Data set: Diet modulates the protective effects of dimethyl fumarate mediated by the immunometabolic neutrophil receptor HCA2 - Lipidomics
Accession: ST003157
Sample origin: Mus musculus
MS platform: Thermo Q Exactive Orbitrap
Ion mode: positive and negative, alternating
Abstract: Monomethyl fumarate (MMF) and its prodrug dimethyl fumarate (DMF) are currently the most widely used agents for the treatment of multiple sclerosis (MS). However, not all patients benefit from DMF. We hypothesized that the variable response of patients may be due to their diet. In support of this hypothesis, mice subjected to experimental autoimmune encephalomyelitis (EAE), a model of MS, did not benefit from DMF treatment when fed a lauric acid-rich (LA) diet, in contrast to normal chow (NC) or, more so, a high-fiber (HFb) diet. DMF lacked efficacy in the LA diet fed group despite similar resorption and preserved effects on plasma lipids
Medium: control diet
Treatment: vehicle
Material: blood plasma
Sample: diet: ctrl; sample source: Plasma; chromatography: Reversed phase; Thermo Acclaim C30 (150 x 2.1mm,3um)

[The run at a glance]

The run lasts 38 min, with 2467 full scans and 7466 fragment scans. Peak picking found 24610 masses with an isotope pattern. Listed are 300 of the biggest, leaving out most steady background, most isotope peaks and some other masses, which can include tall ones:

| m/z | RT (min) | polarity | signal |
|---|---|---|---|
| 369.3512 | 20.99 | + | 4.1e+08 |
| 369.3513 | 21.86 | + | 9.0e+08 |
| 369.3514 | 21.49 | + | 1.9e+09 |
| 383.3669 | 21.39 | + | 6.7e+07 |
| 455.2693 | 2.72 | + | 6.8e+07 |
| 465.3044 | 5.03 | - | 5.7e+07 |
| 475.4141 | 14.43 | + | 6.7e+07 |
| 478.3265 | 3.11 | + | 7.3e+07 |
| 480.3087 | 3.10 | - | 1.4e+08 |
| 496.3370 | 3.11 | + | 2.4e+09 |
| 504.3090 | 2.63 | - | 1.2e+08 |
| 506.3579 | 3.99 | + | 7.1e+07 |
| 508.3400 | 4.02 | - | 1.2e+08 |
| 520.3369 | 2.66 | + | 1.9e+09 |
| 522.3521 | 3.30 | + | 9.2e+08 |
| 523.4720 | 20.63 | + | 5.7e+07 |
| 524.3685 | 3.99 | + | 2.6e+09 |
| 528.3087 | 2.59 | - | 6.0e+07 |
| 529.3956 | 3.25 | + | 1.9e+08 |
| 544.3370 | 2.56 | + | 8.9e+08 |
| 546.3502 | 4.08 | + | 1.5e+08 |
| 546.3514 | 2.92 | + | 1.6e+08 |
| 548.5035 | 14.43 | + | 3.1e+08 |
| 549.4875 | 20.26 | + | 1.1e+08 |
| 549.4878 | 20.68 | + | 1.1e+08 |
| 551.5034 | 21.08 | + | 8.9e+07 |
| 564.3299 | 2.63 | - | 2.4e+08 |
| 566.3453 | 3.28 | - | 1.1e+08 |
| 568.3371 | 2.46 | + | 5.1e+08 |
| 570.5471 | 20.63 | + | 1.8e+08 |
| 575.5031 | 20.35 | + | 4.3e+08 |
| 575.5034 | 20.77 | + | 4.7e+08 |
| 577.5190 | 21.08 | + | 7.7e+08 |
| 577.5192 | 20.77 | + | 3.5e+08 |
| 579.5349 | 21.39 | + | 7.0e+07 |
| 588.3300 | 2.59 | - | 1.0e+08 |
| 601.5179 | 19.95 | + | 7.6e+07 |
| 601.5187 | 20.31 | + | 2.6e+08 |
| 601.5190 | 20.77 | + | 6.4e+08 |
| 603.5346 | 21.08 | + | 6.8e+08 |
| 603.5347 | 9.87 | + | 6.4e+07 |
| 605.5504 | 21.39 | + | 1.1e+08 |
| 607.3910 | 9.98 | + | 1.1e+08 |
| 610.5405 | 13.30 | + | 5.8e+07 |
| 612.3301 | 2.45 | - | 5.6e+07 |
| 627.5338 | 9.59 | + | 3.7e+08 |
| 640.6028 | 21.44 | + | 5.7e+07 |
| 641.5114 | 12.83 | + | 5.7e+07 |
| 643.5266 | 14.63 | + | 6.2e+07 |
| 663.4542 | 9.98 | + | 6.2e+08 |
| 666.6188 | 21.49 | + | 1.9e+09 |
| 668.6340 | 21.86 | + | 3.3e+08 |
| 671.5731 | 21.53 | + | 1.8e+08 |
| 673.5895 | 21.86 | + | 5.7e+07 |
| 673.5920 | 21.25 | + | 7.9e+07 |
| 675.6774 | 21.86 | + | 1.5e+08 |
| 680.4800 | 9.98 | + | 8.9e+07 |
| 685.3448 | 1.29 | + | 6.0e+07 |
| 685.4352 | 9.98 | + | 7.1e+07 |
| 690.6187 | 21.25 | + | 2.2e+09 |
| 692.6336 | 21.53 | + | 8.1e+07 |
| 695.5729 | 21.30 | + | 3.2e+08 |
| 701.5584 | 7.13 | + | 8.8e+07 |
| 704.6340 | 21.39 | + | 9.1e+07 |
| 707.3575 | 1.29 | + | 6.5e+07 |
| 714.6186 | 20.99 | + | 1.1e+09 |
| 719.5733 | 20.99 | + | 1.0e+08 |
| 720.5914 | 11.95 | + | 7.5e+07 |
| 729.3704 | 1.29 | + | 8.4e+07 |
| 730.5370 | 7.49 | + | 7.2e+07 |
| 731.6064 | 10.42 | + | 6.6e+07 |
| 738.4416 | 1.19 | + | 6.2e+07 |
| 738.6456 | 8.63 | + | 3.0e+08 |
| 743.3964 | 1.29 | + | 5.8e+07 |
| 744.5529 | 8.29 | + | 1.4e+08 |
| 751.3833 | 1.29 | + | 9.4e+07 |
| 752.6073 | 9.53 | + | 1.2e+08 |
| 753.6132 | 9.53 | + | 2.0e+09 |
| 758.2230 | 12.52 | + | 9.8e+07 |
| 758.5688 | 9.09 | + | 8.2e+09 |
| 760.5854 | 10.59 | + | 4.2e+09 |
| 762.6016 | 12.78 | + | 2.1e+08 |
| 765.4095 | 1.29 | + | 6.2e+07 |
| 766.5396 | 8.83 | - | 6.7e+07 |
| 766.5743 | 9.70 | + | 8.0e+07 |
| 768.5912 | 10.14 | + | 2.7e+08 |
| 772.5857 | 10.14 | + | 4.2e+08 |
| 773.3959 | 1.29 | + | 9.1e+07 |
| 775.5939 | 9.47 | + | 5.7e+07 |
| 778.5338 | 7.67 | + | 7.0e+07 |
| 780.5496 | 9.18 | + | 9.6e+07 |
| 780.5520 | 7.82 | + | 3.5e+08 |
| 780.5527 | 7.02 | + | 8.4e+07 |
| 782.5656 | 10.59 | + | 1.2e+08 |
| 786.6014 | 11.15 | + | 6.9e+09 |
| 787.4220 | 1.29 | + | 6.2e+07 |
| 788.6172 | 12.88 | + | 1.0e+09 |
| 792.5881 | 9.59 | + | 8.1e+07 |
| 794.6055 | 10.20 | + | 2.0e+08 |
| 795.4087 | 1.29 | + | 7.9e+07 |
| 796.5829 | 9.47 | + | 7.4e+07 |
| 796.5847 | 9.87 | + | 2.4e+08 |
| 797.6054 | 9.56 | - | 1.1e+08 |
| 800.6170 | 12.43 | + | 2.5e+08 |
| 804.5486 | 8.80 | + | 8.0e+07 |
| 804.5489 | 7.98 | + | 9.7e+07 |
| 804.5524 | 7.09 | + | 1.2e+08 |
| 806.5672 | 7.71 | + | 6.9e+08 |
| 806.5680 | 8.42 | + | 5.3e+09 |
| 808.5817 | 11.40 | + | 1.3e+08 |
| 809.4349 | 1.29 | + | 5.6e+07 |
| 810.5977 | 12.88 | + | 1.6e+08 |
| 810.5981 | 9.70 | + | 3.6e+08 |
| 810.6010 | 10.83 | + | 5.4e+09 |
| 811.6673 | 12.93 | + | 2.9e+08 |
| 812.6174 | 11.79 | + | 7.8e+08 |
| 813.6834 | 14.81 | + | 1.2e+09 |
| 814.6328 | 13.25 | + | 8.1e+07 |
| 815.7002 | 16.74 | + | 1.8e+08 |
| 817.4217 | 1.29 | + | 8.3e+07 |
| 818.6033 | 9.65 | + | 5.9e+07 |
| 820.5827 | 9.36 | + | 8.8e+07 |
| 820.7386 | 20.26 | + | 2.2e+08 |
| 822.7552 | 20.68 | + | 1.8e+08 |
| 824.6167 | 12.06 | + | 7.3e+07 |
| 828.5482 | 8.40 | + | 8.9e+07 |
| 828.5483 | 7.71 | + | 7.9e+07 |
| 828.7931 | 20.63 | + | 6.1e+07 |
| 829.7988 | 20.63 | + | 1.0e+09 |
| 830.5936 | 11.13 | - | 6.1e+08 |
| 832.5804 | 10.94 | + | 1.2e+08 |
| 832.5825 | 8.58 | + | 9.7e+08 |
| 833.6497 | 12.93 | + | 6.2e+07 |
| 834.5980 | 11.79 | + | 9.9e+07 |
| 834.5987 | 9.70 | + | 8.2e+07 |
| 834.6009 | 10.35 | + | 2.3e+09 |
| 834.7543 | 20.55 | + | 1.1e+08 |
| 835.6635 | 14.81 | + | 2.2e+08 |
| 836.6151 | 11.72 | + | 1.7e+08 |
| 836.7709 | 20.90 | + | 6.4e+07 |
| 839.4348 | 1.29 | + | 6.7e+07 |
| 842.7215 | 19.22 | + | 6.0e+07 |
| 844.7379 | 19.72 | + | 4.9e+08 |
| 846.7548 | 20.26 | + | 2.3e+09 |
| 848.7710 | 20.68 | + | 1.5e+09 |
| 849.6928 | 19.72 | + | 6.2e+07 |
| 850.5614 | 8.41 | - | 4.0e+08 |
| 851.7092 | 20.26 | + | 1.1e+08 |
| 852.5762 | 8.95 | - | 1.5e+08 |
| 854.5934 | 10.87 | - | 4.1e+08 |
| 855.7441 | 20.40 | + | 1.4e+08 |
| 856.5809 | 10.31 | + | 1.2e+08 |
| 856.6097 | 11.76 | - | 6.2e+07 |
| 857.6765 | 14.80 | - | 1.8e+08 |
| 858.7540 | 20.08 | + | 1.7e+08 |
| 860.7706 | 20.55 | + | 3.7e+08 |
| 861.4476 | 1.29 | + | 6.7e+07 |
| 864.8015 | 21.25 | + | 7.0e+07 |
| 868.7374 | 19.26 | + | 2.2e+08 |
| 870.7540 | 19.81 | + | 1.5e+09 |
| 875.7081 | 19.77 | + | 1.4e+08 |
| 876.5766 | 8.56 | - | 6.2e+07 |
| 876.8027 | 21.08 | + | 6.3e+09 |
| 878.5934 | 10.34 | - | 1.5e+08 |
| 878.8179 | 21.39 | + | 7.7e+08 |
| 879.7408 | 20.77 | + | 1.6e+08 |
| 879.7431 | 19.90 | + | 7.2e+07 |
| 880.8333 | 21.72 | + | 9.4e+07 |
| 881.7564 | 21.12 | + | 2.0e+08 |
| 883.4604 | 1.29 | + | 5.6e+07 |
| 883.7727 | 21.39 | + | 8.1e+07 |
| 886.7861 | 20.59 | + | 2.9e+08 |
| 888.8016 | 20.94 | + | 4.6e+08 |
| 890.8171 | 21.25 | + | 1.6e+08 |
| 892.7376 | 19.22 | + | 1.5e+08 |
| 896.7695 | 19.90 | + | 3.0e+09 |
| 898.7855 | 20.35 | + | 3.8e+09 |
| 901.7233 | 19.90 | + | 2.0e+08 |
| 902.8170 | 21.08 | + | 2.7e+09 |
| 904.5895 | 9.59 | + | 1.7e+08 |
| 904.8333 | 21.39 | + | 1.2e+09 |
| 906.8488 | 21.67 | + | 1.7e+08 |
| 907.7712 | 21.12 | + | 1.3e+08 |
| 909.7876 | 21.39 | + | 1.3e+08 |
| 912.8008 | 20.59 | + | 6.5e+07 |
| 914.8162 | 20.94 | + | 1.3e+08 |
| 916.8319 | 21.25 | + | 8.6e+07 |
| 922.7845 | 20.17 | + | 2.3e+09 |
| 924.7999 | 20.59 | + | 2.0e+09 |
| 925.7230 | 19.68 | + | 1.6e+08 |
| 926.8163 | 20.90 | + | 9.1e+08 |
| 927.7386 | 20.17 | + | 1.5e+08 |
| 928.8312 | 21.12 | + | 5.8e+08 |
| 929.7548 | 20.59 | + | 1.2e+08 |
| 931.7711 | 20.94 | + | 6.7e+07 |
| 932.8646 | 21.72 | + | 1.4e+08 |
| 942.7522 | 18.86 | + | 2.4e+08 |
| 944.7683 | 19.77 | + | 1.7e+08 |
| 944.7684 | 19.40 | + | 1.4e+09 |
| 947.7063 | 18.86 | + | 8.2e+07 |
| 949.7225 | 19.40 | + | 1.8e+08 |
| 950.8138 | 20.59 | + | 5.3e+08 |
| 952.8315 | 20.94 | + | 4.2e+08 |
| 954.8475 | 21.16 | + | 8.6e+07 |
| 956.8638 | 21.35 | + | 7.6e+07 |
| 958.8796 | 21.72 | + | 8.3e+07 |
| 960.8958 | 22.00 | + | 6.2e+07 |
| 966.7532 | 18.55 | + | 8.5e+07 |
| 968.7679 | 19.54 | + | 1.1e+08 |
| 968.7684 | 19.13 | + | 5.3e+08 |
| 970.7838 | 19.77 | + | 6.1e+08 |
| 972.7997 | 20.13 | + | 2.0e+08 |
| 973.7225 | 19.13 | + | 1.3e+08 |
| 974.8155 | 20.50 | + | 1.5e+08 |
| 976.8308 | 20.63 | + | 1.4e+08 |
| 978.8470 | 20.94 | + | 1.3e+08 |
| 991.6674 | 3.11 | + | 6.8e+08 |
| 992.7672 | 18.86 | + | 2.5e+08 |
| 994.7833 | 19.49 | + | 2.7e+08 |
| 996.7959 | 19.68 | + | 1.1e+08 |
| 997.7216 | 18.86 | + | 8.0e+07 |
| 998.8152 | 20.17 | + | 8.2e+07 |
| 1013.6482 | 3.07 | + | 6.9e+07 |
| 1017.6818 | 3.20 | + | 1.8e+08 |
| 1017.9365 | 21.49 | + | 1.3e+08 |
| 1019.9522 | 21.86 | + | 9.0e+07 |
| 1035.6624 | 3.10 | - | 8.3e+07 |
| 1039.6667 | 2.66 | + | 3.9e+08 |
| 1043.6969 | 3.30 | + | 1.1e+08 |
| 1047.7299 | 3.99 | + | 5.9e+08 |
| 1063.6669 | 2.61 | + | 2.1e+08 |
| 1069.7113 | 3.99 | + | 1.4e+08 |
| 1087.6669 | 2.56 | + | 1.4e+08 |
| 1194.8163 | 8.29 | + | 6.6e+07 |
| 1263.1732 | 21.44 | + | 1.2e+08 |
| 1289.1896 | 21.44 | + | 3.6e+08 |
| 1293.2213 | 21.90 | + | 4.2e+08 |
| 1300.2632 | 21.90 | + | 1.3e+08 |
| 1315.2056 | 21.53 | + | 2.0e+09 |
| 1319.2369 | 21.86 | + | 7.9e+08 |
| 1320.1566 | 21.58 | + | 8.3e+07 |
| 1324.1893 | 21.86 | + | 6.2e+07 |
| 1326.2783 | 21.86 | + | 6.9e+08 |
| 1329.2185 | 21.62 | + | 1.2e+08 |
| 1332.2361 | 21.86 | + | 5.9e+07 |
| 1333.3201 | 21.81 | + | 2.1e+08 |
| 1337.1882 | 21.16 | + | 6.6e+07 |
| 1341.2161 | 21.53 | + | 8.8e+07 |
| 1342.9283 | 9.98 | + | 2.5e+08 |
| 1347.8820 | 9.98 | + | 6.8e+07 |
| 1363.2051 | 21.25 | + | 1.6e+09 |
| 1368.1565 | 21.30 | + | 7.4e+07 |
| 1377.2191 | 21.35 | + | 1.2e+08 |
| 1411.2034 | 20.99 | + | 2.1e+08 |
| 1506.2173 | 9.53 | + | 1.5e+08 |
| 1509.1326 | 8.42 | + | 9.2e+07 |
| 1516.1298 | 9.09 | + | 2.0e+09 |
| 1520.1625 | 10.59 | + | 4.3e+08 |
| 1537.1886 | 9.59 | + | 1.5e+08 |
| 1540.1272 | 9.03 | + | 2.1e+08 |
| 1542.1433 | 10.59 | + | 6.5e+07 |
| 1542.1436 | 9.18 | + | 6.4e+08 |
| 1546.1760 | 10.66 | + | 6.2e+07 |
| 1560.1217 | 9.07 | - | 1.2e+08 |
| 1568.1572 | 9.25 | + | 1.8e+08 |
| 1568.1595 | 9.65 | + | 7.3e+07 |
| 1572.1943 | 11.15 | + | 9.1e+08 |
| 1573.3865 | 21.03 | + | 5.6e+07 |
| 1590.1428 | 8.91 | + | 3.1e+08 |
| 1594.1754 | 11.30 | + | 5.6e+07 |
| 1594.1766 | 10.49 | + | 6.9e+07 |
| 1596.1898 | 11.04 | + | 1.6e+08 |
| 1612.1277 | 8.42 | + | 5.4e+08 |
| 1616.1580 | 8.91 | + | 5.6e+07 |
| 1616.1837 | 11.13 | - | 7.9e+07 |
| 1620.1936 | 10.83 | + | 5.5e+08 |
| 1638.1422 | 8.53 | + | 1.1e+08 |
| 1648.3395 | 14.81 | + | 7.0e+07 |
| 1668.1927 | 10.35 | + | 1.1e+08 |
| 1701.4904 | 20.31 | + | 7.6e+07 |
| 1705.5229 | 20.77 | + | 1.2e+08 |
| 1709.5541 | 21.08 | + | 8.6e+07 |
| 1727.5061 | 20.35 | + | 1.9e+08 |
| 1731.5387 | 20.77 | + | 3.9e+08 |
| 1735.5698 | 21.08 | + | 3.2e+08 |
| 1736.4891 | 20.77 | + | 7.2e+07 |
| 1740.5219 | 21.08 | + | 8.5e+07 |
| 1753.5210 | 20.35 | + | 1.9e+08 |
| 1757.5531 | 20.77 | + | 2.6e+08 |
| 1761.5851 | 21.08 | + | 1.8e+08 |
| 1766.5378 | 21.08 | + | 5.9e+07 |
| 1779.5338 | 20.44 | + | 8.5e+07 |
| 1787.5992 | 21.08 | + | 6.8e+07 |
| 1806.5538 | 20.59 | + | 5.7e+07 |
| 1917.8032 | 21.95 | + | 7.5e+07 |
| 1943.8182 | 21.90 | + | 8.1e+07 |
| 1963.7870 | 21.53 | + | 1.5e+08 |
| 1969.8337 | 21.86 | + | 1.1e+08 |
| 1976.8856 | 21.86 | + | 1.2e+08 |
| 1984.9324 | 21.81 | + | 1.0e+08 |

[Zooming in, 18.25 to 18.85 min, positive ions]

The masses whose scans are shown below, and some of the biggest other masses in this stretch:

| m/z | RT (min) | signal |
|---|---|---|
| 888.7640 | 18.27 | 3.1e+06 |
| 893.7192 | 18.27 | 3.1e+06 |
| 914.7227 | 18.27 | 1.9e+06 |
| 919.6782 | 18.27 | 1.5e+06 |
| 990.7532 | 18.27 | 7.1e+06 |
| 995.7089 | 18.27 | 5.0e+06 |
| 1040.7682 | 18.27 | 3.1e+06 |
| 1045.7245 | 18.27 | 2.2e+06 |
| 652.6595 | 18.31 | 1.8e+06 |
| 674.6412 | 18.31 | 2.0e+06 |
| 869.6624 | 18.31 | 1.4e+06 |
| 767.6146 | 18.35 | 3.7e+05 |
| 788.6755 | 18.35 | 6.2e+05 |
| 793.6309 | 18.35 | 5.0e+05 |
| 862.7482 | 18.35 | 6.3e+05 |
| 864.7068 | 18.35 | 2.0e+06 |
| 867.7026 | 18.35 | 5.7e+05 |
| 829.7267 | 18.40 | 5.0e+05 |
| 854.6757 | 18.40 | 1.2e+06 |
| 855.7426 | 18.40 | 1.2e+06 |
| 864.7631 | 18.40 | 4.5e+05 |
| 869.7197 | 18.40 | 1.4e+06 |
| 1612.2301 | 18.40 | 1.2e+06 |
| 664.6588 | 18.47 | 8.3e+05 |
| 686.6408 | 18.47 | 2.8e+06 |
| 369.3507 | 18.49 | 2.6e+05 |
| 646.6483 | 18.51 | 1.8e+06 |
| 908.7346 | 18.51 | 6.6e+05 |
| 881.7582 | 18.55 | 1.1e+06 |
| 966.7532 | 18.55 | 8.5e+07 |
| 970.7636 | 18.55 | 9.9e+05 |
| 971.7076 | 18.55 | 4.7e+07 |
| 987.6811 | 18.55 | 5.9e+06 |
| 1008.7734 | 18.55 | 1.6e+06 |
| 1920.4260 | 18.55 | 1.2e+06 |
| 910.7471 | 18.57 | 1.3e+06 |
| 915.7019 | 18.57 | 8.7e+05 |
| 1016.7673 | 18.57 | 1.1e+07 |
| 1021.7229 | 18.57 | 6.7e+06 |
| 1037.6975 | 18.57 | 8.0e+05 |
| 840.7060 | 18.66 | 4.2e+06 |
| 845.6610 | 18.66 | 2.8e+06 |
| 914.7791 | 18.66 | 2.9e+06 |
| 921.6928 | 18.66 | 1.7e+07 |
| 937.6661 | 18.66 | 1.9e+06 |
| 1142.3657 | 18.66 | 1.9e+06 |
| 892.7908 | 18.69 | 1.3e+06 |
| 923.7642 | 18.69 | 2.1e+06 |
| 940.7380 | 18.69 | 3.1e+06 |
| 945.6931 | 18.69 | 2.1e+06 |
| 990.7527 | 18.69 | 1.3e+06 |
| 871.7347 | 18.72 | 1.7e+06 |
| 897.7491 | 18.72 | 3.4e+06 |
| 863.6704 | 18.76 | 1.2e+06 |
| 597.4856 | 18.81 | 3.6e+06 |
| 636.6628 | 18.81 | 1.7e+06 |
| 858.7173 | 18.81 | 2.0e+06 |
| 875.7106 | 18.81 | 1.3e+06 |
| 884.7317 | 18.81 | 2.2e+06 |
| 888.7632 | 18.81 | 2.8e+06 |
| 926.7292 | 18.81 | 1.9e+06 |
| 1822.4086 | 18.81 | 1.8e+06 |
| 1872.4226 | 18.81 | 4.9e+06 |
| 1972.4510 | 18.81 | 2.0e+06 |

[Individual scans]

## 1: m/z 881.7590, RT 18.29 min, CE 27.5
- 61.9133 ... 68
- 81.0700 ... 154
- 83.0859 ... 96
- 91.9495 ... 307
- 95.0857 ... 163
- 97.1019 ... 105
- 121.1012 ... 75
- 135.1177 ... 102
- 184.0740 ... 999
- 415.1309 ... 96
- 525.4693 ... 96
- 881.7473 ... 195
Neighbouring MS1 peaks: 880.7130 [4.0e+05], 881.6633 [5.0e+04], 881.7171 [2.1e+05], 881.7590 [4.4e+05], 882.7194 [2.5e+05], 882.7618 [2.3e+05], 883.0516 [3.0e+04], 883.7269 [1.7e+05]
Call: By mass alone: 135.1177 C10H15+, 121.1012 C9H13+, 97.1019 C7H13+, 95.0857 C7H11+, 83.0859 C6H11+, 81.0700 C6H9+.

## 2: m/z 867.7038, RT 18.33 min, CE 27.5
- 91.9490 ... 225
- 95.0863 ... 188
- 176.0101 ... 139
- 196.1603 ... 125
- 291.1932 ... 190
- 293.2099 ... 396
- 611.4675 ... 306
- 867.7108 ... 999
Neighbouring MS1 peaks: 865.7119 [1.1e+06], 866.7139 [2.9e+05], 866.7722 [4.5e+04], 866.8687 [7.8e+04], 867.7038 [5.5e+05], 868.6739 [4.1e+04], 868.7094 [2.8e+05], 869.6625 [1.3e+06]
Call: Best ion formula, uncertain: C53H96NaO7+.
Peaks: 95.0863: C7H11+; 291.1932: C16H28NaO3+; 293.2099: C16H30NaO3+; 611.4675: C37H64NaO5+; 867.7108: C53H96NaO7+ precursor

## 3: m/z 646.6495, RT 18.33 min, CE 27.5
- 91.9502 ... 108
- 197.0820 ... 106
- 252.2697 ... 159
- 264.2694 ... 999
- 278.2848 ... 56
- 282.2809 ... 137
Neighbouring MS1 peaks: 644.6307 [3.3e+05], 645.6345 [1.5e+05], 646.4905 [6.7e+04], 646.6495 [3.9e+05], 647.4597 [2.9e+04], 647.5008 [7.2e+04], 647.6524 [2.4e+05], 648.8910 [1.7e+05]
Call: [M+H-H2O]+ of Cer 18:1;O2/25:0, C43H85NO3 (rule-based lipid annotation).
Peaks: 252.2697: C17H34N+; 264.2694: C18H34N+; 278.2848: C19H36N+; 282.2809: C18H36NO+

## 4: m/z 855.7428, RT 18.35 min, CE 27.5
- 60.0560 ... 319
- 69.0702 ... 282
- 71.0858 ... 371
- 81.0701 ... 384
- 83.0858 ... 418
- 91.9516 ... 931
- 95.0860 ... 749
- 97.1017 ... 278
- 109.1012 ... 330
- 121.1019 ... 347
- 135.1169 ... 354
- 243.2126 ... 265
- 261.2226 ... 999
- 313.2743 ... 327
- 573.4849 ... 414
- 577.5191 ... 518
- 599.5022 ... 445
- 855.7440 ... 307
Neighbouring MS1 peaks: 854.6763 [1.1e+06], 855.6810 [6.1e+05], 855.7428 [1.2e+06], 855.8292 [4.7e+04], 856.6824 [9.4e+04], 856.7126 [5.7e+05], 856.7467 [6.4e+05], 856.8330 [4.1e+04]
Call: Ion C55H99O6+, likely [M+H]+ of C55H98O6; structure open. A better scan would help confirm this.
Peaks: 69.0702: C5H9+; 71.0858: C5H11+; 81.0701: C6H9+; 83.0858: C6H11+; 95.0860: C7H11+; 97.1017: C7H13+; 109.1012: C8H13+; 121.1019: C9H13+; 135.1169: C10H15+; 243.2126: C18H27+; 261.2226: C18H29O+; 313.2743: C19H37O3+; 577.5191: C37H69O4+; 599.5022: C39H67O4+; 855.7440: C55H99O6+ precursor

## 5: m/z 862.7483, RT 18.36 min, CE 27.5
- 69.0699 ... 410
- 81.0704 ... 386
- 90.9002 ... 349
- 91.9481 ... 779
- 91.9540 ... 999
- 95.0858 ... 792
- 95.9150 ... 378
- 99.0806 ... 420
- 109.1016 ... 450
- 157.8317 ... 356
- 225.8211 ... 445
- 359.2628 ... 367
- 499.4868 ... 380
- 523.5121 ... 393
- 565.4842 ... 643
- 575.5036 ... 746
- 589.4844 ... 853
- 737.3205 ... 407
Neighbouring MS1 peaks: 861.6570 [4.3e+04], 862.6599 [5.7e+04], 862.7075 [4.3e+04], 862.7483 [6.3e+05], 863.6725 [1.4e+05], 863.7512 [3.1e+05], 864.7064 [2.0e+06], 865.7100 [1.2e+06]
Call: The ion is C53H100NO7+. A better scan would help confirm this.
Peaks: 69.0699: C5H9+; 81.0704: C6H9+; 95.0858: C7H11+; 99.0806: C6H11O+; 109.1016: C8H13+; 359.2628: C26H33N+•; 499.4868: C35H63O+; 523.5121: C34H67O3+; 565.4842: C35H65O5+; 575.5036: C37H67O4+; 589.4844: C37H65O5+

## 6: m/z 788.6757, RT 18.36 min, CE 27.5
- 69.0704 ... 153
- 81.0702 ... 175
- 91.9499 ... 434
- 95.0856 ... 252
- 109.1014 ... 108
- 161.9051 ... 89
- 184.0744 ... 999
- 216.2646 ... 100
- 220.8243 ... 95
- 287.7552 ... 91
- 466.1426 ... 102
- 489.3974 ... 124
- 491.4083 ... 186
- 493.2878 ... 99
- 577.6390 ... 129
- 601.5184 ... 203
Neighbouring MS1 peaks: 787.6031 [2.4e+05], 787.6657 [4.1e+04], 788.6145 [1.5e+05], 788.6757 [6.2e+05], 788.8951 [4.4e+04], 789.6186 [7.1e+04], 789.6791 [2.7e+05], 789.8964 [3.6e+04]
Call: Level 3: TG 46:4 | C49H86O6 | [M+NH4]+.
Peaks: 69.0704: C5H9+; 81.0702: C6H9+; 95.0856: C7H11+; 109.1014: C8H13+; 489.3974: C31H53O4+; 491.4083: C31H55O4+; 601.5184: C39H69O4+

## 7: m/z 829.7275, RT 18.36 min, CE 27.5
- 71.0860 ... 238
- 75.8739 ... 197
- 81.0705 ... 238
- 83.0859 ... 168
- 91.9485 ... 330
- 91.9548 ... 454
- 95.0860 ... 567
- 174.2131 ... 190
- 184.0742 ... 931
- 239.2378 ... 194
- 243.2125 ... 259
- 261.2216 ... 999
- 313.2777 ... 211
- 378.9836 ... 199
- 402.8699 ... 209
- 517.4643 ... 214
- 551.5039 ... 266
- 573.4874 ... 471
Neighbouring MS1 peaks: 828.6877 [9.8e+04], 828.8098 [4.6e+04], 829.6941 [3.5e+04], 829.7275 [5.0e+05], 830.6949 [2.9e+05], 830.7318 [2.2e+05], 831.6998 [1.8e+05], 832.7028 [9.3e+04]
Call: By mass alone: 95.0860 C7H11+, 83.0859 C6H11+, 81.0705 C6H9+, 71.0860 C5H11+.

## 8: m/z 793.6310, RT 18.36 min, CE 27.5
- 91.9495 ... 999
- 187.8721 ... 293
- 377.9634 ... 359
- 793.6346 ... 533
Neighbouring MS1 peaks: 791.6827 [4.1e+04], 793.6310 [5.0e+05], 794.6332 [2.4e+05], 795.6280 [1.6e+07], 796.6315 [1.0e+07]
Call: Appears at about the same time as scan 6, and together they fit one molecule, C49H86O6, as [M+NH4]+ there and [M+Na]+ here. That would make the ion C49H86NaO6+.

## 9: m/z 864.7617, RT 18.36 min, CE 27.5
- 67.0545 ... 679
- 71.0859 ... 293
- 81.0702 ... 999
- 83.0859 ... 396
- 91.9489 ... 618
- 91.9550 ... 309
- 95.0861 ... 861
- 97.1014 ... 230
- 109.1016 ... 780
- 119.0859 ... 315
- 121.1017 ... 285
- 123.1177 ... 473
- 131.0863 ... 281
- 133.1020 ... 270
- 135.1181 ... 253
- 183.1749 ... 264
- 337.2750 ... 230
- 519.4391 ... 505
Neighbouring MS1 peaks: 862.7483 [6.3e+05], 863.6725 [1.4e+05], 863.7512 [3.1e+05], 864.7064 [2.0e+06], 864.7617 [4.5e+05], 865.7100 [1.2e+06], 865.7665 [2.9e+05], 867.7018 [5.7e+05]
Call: Best ion formula, uncertain: C53H100NO7+. The selected precursor is its M+2 isotope peak. The spectrum may be mixed.

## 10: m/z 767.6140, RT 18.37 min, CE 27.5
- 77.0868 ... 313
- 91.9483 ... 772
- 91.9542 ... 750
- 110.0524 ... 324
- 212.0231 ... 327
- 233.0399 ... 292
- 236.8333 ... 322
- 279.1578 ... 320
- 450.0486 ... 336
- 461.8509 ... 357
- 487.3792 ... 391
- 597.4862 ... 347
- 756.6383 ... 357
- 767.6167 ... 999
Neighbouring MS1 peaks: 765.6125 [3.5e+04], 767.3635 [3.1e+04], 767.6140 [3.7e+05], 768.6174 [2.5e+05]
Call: The ion is C47H84NaO6+. A better scan would help confirm this. Some main peaks are unassigned, so the spectrum may be mixed.

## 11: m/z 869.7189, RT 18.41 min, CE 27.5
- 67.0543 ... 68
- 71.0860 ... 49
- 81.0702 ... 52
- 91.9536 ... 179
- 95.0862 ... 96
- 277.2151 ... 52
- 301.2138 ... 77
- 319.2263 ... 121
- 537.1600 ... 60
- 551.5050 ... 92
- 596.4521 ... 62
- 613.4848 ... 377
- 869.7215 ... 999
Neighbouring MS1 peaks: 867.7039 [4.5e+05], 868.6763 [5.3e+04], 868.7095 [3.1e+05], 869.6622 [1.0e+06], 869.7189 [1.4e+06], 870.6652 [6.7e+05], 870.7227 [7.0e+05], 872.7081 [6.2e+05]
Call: By mass alone: 95.0862 C7H11+, 81.0702 C6H9+, 71.0860 C5H11+, 67.0543 C5H7+.

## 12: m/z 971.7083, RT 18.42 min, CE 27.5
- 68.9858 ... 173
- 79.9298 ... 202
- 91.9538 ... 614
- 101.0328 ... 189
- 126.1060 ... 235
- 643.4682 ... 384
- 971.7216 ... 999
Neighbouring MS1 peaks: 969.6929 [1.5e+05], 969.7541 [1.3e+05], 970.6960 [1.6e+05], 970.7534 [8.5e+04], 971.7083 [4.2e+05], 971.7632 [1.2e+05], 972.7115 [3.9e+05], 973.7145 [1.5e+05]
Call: Best ion formula, uncertain: C63H96NaO6+. This ion alone may not settle the call. Some main peaks are unassigned, so the spectrum may be mixed.

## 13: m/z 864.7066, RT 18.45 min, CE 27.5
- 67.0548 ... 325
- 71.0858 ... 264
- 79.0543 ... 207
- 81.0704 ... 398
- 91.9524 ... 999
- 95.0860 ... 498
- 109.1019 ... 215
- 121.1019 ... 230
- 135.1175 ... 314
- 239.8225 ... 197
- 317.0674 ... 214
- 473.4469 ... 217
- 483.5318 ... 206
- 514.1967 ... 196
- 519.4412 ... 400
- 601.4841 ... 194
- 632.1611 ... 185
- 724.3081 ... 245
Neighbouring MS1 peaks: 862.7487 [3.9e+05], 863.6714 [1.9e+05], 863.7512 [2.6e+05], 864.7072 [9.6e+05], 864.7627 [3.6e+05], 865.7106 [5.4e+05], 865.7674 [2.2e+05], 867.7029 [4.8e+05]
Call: Best ion formula, uncertain: C55H94NO6+.
Peaks: 67.0548: C5H7+; 71.0858: C5H11+; 79.0543: C6H7+; 81.0704: C6H9+; 95.0860: C7H11+; 109.1019: C8H13+; 121.1019: C9H13+; 135.1175: C10H15+; 519.4412: C33H59O4+; 601.4841: C38H65O5+

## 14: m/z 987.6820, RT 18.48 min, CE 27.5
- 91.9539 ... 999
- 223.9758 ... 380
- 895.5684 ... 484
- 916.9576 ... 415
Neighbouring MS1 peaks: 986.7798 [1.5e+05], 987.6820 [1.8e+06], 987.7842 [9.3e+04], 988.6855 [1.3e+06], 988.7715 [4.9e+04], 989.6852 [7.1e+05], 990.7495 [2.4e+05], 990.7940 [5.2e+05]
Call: Comes out with scan 12, and the two masses fit one molecule, C63H96O6, as [M+Na]+ there and [M+K]+ here. The ion is then C63H96KO6+.

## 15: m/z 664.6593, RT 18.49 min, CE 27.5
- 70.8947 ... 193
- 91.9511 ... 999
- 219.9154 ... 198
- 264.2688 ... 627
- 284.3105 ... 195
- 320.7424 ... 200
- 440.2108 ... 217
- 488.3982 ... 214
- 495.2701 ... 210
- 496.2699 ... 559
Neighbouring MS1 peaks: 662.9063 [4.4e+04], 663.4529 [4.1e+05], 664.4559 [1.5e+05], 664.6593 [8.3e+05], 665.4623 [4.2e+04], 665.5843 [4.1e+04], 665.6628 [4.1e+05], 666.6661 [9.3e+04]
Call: Best ion formula, uncertain: C43H86NO3+. Some main peaks are unassigned, so the spectrum may be mixed.

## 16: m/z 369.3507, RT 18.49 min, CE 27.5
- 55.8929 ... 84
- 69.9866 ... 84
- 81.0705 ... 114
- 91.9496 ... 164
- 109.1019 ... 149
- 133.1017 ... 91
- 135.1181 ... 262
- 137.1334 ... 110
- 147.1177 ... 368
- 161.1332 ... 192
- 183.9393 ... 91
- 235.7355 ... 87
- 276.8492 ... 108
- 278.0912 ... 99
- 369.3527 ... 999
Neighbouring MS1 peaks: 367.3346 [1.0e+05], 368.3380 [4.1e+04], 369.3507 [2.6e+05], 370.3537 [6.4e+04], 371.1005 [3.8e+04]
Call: The ion is C27H45+. A better scan would help confirm this.
Candidates, with the chance of each: Cholesterol, CC(C)CCCC(C)C1CCC2C3CC=C4CC(O)CCC4(C)C3CCC12C as [M+H-H2O]+ 7%; CC(C)=CCCC(C)C1CCC2C3CC=C4CCCCC4(C)C3CCC12C as [M+H]+ 4%; C=CC(C(C)C)C(C)C1CCC2C3CC=C4CCCCC4(C)C3CCC12C as [M+H]+ 4%; C=C(C)CCC(C)C1CCC2C3CC=C4CC(C)CCC4(C)C3CCC12C as [M+H]+ 3%; other 82%
Peaks: 81.0705: C6H9+; 109.1019: C8H13+; 133.1017: C10H13+; 135.1181: C10H15+; 137.1334: C10H17+; 147.1177: C11H15+; 161.1332: C12H17+; 369.3527: C27H45+ precursor

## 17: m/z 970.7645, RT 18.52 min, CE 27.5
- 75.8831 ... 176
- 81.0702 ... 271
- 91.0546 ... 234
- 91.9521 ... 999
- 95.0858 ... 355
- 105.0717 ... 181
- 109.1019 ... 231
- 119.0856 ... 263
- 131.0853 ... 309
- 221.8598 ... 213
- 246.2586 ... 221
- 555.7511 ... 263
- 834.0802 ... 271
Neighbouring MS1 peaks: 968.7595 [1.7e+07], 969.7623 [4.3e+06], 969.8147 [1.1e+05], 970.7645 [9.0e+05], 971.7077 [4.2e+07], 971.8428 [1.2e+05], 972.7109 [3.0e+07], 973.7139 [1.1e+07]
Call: By mass alone: 119.0856 C9H11+, 109.1019 C8H13+, 95.0858 C7H11+, 91.0546 C7H7+, 81.0702 C6H9+. Possible markers: 91.0546 (benzyl or tropylium).

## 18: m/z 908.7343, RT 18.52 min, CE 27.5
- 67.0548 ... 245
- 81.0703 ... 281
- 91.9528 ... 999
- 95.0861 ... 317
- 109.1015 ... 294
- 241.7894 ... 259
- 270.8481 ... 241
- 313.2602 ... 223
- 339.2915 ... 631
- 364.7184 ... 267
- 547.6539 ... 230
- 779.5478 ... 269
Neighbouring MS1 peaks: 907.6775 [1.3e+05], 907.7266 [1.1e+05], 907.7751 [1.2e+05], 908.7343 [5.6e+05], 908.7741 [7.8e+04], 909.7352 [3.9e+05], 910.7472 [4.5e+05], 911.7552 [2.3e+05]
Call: By mass alone: 109.1015 C8H13+, 95.0861 C7H11+, 81.0703 C6H9+, 67.0548 C5H7+.

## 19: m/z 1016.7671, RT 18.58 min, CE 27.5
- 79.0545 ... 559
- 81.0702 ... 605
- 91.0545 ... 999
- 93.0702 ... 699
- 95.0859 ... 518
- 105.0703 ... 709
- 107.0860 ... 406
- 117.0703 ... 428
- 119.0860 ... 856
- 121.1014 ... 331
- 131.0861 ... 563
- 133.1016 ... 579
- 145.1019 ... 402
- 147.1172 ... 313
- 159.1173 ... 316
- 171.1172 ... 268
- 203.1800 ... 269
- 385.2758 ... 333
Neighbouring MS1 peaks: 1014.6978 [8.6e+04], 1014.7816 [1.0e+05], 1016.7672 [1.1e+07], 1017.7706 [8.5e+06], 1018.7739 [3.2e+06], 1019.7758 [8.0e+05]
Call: Ion C67H102NO6+, likely [M+NH4]+ of C67H98O6; structure open.
Peaks: 79.0545: C6H7+; 81.0702: C6H9+; 91.0545: C7H7+; 93.0702: C7H9+; 95.0859: C7H11+; 105.0703: C8H9+; 107.0860: C8H11+; 117.0703: C9H9+; 119.0860: C9H11+; 121.1014: C9H13+; 131.0861: C10H11+; 133.1016: C10H13+; 145.1019: C11H13+; 147.1172: C11H15+; 159.1173: C12H15+; 171.1172: C13H15+; 203.1800: C15H23+; 385.2758: C25H37O3+

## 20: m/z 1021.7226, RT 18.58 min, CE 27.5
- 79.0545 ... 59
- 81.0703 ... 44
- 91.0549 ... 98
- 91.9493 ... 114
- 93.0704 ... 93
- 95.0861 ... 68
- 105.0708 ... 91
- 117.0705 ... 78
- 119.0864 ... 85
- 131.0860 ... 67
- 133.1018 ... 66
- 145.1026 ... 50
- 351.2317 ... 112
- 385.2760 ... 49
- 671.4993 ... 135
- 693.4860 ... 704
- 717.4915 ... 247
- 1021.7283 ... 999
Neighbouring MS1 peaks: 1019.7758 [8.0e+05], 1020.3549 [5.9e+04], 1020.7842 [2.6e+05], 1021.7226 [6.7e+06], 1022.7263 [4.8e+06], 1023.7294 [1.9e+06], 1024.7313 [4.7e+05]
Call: Elutes with scan 19, and the two masses fit one molecule, C67H98O6, as [M+NH4]+ there and [M+Na]+ here. So this ion is probably C67H98NaO6+.
Peaks: 79.0545: C6H7+; 81.0703: C6H9+; 91.0549: C7H7+; 93.0704: C7H9+; 95.0861: C7H11+; 105.0708: C8H9+; 117.0705: C9H9+; 119.0864: C9H11+; 131.0860: C10H11+; 133.1018: C10H13+; 145.1026: C11H13+; 385.2760: C25H37O3+; 671.4993: C43H68NaO4+; 1021.7283: C67H98NaO6+ precursor

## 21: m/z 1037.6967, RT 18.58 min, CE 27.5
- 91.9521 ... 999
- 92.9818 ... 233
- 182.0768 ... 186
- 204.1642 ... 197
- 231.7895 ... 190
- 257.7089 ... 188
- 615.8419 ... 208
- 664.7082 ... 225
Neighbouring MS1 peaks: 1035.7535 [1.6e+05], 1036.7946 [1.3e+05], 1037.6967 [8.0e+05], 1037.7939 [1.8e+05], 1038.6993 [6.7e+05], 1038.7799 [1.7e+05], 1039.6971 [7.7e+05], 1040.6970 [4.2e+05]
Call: Comes out with scan 19, and the two masses fit one molecule, C67H98O6, as [M+NH4]+ there and [M+K]+ here. The ion is then C67H98KO6+.

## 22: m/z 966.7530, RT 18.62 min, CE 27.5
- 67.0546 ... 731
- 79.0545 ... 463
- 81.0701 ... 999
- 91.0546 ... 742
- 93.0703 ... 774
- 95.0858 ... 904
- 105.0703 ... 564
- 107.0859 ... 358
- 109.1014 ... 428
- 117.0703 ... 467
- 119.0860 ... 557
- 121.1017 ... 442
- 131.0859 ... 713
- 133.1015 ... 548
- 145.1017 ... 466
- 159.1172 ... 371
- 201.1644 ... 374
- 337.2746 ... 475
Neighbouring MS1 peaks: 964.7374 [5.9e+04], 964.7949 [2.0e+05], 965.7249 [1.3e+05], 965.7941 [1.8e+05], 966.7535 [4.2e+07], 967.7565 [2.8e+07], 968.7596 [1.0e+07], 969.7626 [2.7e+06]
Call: Comes out with scan 12, and the two masses fit one molecule, C63H96O6, as [M+Na]+ there and [M+NH4]+ here. So this ion is probably C63H100NO6+.
Peaks: 67.0546: C5H7+; 79.0545: C6H7+; 81.0701: C6H9+; 91.0546: C7H7+; 93.0703: C7H9+; 95.0858: C7H11+; 105.0703: C8H9+; 107.0859: C8H11+; 109.1014: C8H13+; 117.0703: C9H9+; 119.0860: C9H11+; 121.1017: C9H13+; 131.0859: C10H11+; 133.1015: C10H13+; 145.1017: C11H13+; 159.1172: C12H15+; 201.1644: C15H21+; 337.2746: C21H37O3+

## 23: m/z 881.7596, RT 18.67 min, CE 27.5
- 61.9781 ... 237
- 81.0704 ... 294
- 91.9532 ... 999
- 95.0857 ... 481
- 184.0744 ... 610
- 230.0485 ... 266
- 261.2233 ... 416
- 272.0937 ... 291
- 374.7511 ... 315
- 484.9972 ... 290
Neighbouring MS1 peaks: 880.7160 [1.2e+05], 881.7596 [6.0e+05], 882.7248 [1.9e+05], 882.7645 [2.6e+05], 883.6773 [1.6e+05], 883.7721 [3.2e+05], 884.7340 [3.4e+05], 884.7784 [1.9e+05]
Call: By mass alone: 95.0857 C7H11+, 81.0704 C6H9+.

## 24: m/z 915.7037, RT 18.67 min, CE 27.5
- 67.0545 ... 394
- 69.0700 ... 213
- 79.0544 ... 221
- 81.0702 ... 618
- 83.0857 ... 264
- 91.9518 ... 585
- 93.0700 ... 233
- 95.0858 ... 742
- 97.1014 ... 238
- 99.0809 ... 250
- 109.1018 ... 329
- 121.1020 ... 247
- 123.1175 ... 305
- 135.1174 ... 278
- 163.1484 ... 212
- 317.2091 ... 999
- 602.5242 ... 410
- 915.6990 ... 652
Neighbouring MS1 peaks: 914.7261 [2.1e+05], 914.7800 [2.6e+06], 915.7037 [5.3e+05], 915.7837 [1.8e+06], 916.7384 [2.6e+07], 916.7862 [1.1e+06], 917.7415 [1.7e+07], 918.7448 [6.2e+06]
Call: By mass alone: 163.1484 C12H19+, 135.1174 C10H15+, 123.1175 C9H15+, 121.1020 C9H13+, 109.1018 C8H13+, 97.1014 C7H13+, 95.0858 C7H11+, 93.0700 C7H9+, 83.0857 C6H11+, 81.0702 C6H9+, 79.0544 C6H7+, 69.0700 C5H9+, 67.0545 C5H7+. The spectrum may be mixed.

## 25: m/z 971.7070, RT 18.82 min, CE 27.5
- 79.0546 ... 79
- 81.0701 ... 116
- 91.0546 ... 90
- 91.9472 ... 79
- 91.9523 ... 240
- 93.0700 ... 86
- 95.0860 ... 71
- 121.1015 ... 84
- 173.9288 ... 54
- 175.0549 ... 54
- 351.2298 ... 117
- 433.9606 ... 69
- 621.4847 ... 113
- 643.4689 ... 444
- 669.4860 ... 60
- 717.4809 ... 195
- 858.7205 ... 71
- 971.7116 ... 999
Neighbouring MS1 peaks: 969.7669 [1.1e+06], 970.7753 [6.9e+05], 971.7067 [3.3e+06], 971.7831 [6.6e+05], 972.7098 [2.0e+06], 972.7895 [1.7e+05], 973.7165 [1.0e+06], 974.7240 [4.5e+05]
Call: This mass peaks at the same time as that of scan 22, and the two masses fit one molecule, C63H96O6, as [M+NH4]+ there and [M+Na]+ here. That would make the ion C63H96NaO6+.
Peaks: 79.0546: C6H7+; 81.0701: C6H9+; 91.0546: C7H7+; 93.0700: C7H9+; 95.0860: C7H11+; 121.1015: C9H13+; 351.2298: C22H32NaO2+; 621.4847: C39H66NaO4+; 643.4689: C41H64NaO4+; 971.7116: C63H96NaO6+ precursor

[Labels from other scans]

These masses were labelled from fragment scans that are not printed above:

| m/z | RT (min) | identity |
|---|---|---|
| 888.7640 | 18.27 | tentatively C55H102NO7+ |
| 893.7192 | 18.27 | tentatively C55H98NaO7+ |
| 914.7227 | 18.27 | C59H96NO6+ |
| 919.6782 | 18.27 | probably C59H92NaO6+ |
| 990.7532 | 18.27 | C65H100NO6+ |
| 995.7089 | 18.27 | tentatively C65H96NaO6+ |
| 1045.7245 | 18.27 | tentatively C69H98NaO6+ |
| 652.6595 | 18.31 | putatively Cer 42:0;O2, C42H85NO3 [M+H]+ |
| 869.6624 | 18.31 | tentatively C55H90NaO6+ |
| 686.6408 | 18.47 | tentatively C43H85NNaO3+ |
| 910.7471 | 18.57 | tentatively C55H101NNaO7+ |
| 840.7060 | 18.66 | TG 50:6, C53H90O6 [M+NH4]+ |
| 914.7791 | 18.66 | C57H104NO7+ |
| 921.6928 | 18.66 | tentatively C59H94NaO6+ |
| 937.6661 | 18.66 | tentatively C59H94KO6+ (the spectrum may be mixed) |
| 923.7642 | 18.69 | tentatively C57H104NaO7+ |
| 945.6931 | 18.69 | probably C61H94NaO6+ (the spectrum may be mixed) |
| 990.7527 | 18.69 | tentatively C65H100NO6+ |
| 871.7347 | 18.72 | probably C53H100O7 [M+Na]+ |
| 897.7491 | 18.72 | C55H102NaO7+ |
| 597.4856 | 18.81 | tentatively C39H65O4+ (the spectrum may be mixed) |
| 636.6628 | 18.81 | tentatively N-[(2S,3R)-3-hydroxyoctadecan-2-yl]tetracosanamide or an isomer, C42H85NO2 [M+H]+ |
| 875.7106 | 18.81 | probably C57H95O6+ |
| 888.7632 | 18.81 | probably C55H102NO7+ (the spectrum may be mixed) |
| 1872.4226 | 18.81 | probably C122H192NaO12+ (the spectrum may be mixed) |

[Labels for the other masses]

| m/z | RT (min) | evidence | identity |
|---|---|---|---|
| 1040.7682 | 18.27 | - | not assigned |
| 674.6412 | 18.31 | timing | probably [M+Na]+ of the molecule that gives 652.6595 (putatively Cer 42:0;O2) |
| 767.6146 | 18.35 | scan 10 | probably C47H84NaO6+ (the spectrum may be mixed) |
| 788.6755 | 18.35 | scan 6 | TG 46:4, C49H86O6 [M+NH4]+ |
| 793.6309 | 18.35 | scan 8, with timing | probably [M+Na]+ of the molecule that gives 788.6755 (TG 46:4) |
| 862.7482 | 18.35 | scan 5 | probably C53H100NO7+ |
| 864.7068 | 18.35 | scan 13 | tentatively C55H94NO6+ |
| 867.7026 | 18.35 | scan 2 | tentatively C53H96NaO7+ |
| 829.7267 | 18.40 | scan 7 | not assigned |
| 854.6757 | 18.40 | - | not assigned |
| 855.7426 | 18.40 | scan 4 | probably C55H98O6 [M+H]+ |
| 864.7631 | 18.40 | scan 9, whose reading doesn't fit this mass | not assigned |
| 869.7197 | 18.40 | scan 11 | not assigned |
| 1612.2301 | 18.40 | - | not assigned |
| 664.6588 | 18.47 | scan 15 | tentatively C43H86NO3+ (the spectrum may be mixed) |
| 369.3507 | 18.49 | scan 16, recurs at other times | probably C27H45+ (perhaps background, or a peak's tail) |
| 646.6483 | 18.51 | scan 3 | Cer 18:1;O2/25:0, C43H85NO3 [M+H-H2O]+ |
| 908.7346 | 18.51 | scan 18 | not assigned |
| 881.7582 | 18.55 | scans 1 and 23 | not assigned |
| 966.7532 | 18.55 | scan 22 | probably C63H96O6 [M+NH4]+ |
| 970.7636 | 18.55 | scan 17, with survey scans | probably an isotope peak of 966.7532 |
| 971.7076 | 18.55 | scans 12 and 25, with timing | probably [M+Na]+ of the molecule that gives 966.7532 (C63H96O6) |
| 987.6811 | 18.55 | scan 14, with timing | probably [M+K]+ of the molecule that gives 966.7532 (C63H96O6) |
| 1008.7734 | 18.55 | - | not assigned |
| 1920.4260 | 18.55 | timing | probably [2M+Na]+ of the molecule that gives 966.7532 (C63H96O6) |
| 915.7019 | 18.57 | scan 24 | not assigned |
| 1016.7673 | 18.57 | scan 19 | probably C67H98O6 [M+NH4]+ |
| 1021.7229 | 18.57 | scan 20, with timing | probably [M+Na]+ of the molecule that gives 1016.7673 (C67H98O6) |
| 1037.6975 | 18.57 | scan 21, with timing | probably [M+K]+ of the molecule that gives 1016.7673 (C67H98O6) |
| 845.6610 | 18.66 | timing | probably [M+Na]+ of the molecule that gives 840.7060 (TG 50:6) |
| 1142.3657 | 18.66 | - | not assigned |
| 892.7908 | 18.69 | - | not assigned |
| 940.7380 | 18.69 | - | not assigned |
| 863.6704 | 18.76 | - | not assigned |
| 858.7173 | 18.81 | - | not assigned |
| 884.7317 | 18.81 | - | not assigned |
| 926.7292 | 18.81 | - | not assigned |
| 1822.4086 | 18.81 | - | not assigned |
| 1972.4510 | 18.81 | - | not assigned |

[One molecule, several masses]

- At 18.31 min, 2 masses probably come from one molecule, putatively Cer 42:0;O2 (C42H85NO3): 652.6595 [M+H]+ and 674.6412 [M+Na]+.
- At 18.35 min, 2 masses probably come from one molecule, TG 46:4 (C49H86O6): 788.6755 [M+NH4]+ and 793.6309 [M+Na]+.
- At 18.55 min, 4 masses probably come from one molecule, C63H96O6: 966.7532 [M+NH4]+, 971.7076 [M+Na]+, 987.6811 [M+K]+ and 1920.4260 [2M+Na]+.
- At 18.57 min, 3 masses probably come from one molecule, C67H98O6: 1016.7673 [M+NH4]+, 1021.7229 [M+Na]+ and 1037.6975 [M+K]+.
- At 18.66 min, 2 masses probably come from one molecule, TG 50:6 (C53H90O6): 840.7060 [M+NH4]+ and 845.6610 [M+Na]+.